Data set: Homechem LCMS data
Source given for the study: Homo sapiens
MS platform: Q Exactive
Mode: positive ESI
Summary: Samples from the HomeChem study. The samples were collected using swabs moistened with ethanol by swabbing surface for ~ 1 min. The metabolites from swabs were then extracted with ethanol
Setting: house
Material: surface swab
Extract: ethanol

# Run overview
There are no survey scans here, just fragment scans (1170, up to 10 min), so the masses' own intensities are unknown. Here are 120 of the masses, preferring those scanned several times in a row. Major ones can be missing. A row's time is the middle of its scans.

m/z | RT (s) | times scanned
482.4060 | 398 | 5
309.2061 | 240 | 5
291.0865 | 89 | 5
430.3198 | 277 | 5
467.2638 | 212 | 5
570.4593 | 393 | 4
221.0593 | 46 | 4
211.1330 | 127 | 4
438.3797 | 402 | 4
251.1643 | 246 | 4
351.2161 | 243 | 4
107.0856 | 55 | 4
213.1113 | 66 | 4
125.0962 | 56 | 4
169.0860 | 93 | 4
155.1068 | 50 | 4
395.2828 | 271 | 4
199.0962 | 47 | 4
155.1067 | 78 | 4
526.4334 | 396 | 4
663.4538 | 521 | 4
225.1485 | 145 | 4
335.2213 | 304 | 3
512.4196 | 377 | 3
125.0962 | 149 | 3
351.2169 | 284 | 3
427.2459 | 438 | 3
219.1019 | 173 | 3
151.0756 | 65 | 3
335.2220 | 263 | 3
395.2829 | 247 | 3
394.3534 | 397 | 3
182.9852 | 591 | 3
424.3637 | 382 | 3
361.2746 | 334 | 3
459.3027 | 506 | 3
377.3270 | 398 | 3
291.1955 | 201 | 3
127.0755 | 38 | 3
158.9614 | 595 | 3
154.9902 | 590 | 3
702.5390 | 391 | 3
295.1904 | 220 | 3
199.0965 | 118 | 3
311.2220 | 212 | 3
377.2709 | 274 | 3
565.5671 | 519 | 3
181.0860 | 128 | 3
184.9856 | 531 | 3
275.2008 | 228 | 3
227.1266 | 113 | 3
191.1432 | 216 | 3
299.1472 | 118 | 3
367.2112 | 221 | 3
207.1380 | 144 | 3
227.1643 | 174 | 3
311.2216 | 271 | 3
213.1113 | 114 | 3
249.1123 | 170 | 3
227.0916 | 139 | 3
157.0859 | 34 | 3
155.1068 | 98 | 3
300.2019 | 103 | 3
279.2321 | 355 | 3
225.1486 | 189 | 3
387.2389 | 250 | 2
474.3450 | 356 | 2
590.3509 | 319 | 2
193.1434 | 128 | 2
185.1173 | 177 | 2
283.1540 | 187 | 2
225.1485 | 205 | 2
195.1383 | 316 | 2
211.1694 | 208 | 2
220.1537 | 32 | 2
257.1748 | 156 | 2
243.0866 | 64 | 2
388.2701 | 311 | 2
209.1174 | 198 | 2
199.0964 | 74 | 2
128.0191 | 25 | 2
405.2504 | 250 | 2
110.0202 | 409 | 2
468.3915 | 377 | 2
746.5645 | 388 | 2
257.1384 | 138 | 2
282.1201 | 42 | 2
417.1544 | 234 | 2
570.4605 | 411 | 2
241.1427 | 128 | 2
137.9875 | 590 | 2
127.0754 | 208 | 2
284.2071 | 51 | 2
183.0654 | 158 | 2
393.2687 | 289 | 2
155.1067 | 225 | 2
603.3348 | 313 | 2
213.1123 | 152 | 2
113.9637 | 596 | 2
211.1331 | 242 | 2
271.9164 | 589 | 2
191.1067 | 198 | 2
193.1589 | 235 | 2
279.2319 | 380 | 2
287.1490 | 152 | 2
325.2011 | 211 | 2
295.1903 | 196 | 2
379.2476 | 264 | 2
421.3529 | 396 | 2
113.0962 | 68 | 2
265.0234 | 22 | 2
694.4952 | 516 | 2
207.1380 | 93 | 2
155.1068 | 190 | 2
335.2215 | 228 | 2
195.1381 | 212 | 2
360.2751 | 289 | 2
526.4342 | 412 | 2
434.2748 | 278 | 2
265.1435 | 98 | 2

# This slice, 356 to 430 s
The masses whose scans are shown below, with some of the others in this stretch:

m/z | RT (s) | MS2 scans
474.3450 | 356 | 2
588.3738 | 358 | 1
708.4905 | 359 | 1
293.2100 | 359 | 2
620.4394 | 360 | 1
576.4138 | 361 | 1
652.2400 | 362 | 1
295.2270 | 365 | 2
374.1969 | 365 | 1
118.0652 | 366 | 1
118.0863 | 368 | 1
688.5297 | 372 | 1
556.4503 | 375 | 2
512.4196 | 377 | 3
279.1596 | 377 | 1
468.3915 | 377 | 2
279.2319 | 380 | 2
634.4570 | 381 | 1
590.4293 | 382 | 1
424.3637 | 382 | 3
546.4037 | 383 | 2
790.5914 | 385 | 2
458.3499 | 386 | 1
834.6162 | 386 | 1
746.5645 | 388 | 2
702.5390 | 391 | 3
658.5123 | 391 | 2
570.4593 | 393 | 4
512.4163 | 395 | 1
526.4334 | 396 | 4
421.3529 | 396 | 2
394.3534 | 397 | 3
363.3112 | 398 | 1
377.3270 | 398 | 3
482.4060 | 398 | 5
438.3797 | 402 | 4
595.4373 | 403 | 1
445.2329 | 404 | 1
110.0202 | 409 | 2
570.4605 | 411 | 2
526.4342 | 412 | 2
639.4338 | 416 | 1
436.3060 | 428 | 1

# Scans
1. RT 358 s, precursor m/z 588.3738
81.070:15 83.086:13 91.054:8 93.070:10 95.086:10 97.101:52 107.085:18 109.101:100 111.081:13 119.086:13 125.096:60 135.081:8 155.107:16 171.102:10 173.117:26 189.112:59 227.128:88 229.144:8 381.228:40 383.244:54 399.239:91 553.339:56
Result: Best ion formula, uncertain: C30H54NO10+.
Fragment ions: 553.339 C30H49O9+ loss of H2O + NH3 | 399.239 C21H35O7+ loss of C9H19NO3 | 383.244 C21H35O6+ | 381.228 C21H33O6+ | 229.144 C12H21O4+ | 227.128 C12H19O4+ | 189.112 C9H17O4+ | 173.117 C9H17O3+ | 171.102 C9H15O3+ | 155.107 C9H15O2+ | 135.081 C9H11O+ | 125.096 C8H13O+ | 119.086 C9H11+ | 111.081 C7H11O+ | 109.101 C8H13+ | 107.085 C8H11+ | 97.101 C7H13+ | 95.086 C7H11+ | 93.070 C7H9+ | 91.054 C7H7+ | 83.086 C6H11+ | 81.070 C6H9+

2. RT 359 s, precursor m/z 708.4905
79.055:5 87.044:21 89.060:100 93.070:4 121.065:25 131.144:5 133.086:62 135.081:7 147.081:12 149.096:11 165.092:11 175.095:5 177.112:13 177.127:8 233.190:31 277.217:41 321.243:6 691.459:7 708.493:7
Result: Tentatively Octoxynol-11, CC(C)(C)CC(C)(C)c1ccc(OCCOCCOCCOCCOCCOCCOCCOCCOCCOCCOCCO)cc1 (C36H66O12, [M+NH4]+). (p = 0.57).
Fragment ions: 708.493 precursor | 321.243 C20H33O3+ | 277.217 C18H29O2+ | 233.190 C16H25O+ | 177.127 C12H17O+ | 177.112 C8H17O4+ | 165.092 C10H13O2+ | 149.096 C10H13O+ | 147.081 C10H11O+ | 135.081 C9H11O+ | 133.086 C6H13O3+ | 121.065 C8H9O+ | 93.070 C7H9+ | 89.060 C4H9O2+ | 87.044 C4H7O2+ | 79.055 C6H7+
Ranked candidates for C36H66O12 [M+NH4]+: Octoxynol-11, CC(C)(C)CC(C)(C)c1ccc(OCCOCCOCCOCCOCCOCCOCCOCCOCCOCCOCCO)cc1 57% | CCCCCCCCc1ccc(OCCOCCOCCOCCOCCOCCOCCOCCOCCOCCOCCO)cc1 8% | something else 35%

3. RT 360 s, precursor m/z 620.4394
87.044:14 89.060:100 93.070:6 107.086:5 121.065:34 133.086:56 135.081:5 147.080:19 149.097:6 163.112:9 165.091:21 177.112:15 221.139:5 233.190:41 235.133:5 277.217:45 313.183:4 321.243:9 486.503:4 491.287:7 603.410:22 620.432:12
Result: Tentatively Igepal CA, CC(C)(C)CC(C)(C)c1ccc(OCCOCCOCCOCCOCCOCCOCCOCCOCCO)cc1 (C32H58O10, [M+NH4]+). (p = 0.55). Likely class: Benzene and substituted derivatives.
Fragment ions: 620.432 precursor | 603.410 C32H59O10+ loss of NH3 | 491.287 C24H43O10+ loss of C8H19N | 321.243 C20H33O3+ | 277.217 C18H29O2+ | 235.133 C14H19O3+ | 233.190 C16H25O+ | 221.139 C10H21O5+ | 177.112 C8H17O4+ | 165.091 C10H13O2+ | 163.112 C11H15O+ | 149.097 C10H13O+ | 147.080 C10H11O+ | 135.081 C9H11O+ | 133.086 C6H13O3+ | 121.065 C8H9O+ | 107.086 C8H11+ | 93.070 C7H9+ | 89.060 C4H9O2+ | 87.044 C4H7O2+
Ranked candidates for C32H58O10 [M+NH4]+: Igepal CA, CC(C)(C)CC(C)(C)c1ccc(OCCOCCOCCOCCOCCOCCOCCOCCOCCO)cc1 55% | CCCCCCCCc1ccc(OCCOCCOCCOCCOCCOCCOCCOCCOCCO)cc1 13% | something else 32%

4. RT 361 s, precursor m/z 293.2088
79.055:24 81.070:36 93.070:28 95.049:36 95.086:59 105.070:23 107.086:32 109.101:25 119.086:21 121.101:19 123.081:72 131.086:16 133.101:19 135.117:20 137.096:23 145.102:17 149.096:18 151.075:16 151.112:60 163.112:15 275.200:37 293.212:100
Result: Best ion formula, uncertain: C18H29O3+. (p = 0.80).
Fragment ions: 293.212 precursor | 275.200 C18H27O2+ loss of H2O | 163.112 C11H15O+ loss of C7H14O2 | 151.112 C10H15O+ loss of C8H14O2 | 151.075 C9H11O2+ loss of C9H18O | 149.096 C10H13O+ loss of C8H16O2 | 145.102 C11H13+ loss of C7H16O3 | 137.096 C9H13O+ loss of C9H16O2 | 135.117 C10H15+ loss of C8H14O3 | 133.101 C10H13+ loss of C8H16O3 | 131.086 C10H11+ loss of C8H18O3 | 123.081 C8H11O+ loss of C10H18O2 | 121.101 C9H13+ loss of C9H16O3 | 119.086 C9H11+ loss of C9H18O3 | 109.101 C8H13+ loss of C10H16O3 | 107.086 C8H11+ loss of C10H18O3 | 105.070 C8H9+ loss of C10H20O3 | 95.086 C7H11+ loss of C11H18O3 | 95.049 C6H7O+ loss of C12H22O2 | 93.070 C7H9+ | 81.070 C6H9+ | 79.055 C6H7+

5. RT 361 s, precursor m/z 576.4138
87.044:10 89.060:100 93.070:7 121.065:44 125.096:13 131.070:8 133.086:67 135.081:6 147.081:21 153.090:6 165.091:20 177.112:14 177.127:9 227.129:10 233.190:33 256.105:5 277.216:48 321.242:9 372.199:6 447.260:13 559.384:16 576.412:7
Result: [M+NH4]+ of C30H54O9; a weak lead is CCCCCCCCc1ccc(OCCOCCOCCOCCOCCOCCOCCOCCO)cc1 or something close to it. (p = 0.52).
Fragment ions: 576.412 precursor | 559.384 C30H55O9+ loss of NH3 | 447.260 C22H39O9+ loss of C8H19N | 277.216 C18H29O2+ | 233.190 C16H25O+ | 177.127 C12H17O+ | 177.112 C8H17O4+ | 165.091 C10H13O2+ | 153.090 C9H13O2+ | 147.081 C10H11O+ | 135.081 C9H11O+ | 133.086 C6H13O3+ | 131.070 C6H11O3+ | 125.096 C8H13O+ | 121.065 C8H9O+ | 93.070 C7H9+ | 89.060 C4H9O2+ | 87.044 C4H7O2+

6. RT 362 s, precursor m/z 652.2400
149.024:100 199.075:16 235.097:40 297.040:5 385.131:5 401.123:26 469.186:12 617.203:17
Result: Likely formula C34H34O12 ([M+NH4]+, ion C34H38NO12+). (p = 0.86).
Fragment ions: 617.203 C34H33O11+ loss of H2O + NH3 | 469.186 C26H29O8+ loss of C8H9NO4 | 401.123 C21H21O8+ | 297.040 C16H9O6+ | 235.097 C13H15O4+ | 199.075 C13H11O2+ | 149.024 C8H5O3+

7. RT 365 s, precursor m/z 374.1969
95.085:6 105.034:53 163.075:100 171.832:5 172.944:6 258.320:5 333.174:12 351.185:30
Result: Fragments with one fitting formula: 95.085 C7H11+. Candidate ion formulas, none certain: C21H28NO5+ 0.48.

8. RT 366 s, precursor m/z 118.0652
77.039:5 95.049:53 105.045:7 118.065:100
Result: Best ion formula, uncertain: C8H8N+.

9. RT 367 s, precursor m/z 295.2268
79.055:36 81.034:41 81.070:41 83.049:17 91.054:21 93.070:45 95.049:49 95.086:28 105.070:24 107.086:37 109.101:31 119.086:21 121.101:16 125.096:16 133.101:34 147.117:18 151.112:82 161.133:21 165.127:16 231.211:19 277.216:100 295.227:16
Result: Likely formula C18H30O3 ([M+H]+, ion C18H31O3+). (p = 0.97).
Fragment ions: 295.227 precursor | 277.216 C18H29O2+ loss of H2O | 231.211 C17H27+ loss of CH2O2 + H2O | 165.127 C11H17O+ loss of C7H14O2 | 161.133 C12H17+ loss of C6H14O3 | 151.112 C10H15O+ loss of C8H16O2 | 147.117 C11H15+ loss of C7H16O3 | 133.101 C10H13+ loss of C8H18O3 | 125.096 C8H13O+ loss of C10H18O2 | 121.101 C9H13+ loss of C9H18O3 | 119.086 C9H11+ loss of C9H20O3 | 109.101 C8H13+ loss of C10H18O3 | 107.086 C8H11+ loss of C10H20O3 | 105.070 C8H9+ loss of C10H22O3 | 95.086 C7H11+ | 95.049 C6H7O+ | 93.070 C7H9+ | 91.054 C7H7+ | 83.049 C5H7O+ | 81.070 C6H9+ | 81.034 C5H5O+ | 79.055 C6H7+

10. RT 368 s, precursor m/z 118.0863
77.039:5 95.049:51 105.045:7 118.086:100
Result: Best ion formula, uncertain: C5H12NO2+.

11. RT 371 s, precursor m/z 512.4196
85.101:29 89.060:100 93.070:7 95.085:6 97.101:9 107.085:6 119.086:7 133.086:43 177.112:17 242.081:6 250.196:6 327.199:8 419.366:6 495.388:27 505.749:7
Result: Fragments with one fitting formula: 133.086 C6H13O3+, 119.086 C9H11+, 107.085 C8H11+, 97.101 C7H13+, 95.085 C7H11+, 93.070 C7H9+, 89.060 C4H9O2+, 85.101 C6H13+.

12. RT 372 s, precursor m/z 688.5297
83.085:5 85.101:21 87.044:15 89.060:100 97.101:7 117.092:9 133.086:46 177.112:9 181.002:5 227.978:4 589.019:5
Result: Fragments with one fitting formula: 133.086 C6H13O3+, 97.101 C7H13+, 89.060 C4H9O2+, 87.044 C4H7O2+, 85.101 C6H13+, 83.085 C6H11+.

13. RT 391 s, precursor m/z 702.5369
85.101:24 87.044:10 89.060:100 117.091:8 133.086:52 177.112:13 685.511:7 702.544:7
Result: Likely formula C35H72O12 ([M+NH4]+, ion C35H76NO12+). (p = 0.92). Likely class: Organooxygen compounds.
Fragment ions: 702.544 precursor | 685.511 C35H73O12+ loss of NH3 | 177.112 C8H17O4+ | 133.086 C6H13O3+ | 117.091 C6H13O2+ | 89.060 C4H9O2+ | 87.044 C4H7O2+ | 85.101 C6H13+

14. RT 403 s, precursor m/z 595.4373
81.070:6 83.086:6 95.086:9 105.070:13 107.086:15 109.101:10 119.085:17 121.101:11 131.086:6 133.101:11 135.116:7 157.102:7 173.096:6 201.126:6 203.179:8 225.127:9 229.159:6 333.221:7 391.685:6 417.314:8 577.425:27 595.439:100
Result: Best ion formula, uncertain: C38H59O5+. (p = 0.81).
Fragment ions: 595.439 precursor | 577.425 C38H57O4+ loss of H2O | 417.314 C30H41O+ loss of C8H18O4 | 333.221 C24H29O+ | 229.159 C16H21O+ | 225.127 C16H17O+ | 203.179 C15H23+ | 173.096 C12H13O+ | 157.102 C12H13+ | 135.116 C10H15+ | 133.101 C10H13+ | 131.086 C10H11+ | 121.101 C9H13+ | 119.085 C9H11+ | 109.101 C8H13+ | 107.086 C8H11+ | 105.070 C8H9+ | 95.086 C7H11+ | 83.086 C6H11+ | 81.070 C6H9+

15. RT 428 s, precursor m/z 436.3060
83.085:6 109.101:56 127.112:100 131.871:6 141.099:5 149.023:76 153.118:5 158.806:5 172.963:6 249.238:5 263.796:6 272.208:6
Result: Likely formula C25H38O5 ([M+NH4]+, ion C25H42NO5+). (p = 0.95).
Fragment ions: 149.023 C8H5O3+ | 127.112 C8H15O+ | 109.101 C8H13+ | 83.085 C6H11+

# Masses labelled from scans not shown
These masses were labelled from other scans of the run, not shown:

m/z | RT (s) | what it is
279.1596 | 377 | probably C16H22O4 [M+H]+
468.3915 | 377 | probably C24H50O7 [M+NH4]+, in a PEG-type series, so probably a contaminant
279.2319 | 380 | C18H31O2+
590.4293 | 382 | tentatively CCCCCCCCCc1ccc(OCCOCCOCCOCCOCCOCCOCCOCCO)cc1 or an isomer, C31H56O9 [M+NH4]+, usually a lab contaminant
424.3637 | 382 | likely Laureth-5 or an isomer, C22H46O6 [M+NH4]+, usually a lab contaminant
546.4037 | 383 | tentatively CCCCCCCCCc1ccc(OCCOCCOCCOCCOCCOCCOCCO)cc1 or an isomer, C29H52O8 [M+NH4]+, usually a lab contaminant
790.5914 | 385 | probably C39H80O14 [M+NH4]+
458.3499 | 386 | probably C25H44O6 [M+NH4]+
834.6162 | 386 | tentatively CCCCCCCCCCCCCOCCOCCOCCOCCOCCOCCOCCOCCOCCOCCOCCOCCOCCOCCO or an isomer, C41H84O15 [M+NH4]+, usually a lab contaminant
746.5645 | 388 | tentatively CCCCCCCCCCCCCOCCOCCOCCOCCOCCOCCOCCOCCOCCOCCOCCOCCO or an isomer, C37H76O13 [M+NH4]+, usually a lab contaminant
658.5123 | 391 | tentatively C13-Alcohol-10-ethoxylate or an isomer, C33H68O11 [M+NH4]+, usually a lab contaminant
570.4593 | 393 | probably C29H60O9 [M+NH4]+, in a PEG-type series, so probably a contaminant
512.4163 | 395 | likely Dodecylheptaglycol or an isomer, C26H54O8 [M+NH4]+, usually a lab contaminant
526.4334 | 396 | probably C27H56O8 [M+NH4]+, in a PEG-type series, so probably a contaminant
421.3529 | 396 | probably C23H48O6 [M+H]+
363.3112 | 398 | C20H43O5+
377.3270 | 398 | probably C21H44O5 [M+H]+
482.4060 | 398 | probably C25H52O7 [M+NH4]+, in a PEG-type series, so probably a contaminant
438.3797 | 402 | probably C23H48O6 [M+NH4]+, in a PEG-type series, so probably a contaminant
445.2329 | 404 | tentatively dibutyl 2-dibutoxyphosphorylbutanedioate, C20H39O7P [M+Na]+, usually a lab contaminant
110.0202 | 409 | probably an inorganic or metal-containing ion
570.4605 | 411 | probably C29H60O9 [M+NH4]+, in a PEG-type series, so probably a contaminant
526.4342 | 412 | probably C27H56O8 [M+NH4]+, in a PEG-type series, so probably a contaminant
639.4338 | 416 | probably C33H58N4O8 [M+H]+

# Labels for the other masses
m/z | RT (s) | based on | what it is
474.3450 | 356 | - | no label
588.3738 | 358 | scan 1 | tentatively C30H54NO10+
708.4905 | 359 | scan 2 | tentatively Octoxynol-11, C36H66O12 [M+NH4]+, usually a lab contaminant
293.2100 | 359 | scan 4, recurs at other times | tentatively C18H29O3+ (perhaps background, or a peak's tail)
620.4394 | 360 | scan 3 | tentatively Igepal CA, C32H58O10 [M+NH4]+, usually a lab contaminant
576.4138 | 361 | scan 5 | tentatively CCCCCCCCc1ccc(OCCOCCOCCOCCOCCOCCOCCOCCO)cc1 or an isomer, C30H54O9 [M+NH4]+, usually a lab contaminant
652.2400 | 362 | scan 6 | probably C34H34O12 [M+NH4]+
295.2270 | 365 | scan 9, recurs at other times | probably C18H30O3 [M+H]+ (perhaps background, or a peak's tail)
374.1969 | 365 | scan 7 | no label
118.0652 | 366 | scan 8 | tentatively C8H8N+
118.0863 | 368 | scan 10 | tentatively C5H12NO2+
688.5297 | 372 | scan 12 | no label
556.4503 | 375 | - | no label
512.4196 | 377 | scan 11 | no label
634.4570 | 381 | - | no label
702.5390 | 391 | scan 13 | probably C35H72O12 [M+NH4]+
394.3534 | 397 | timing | probably [M+NH4]+ of the molecule that gives 377.3270 (C21H44O5)
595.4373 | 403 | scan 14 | tentatively C38H59O5+
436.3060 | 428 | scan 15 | probably C25H38O5 [M+NH4]+

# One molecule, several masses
- At 398 s, 2 masses probably come from one molecule, C21H44O5: 377.3270 [M+H]+ and 394.3534 [M+NH4]+.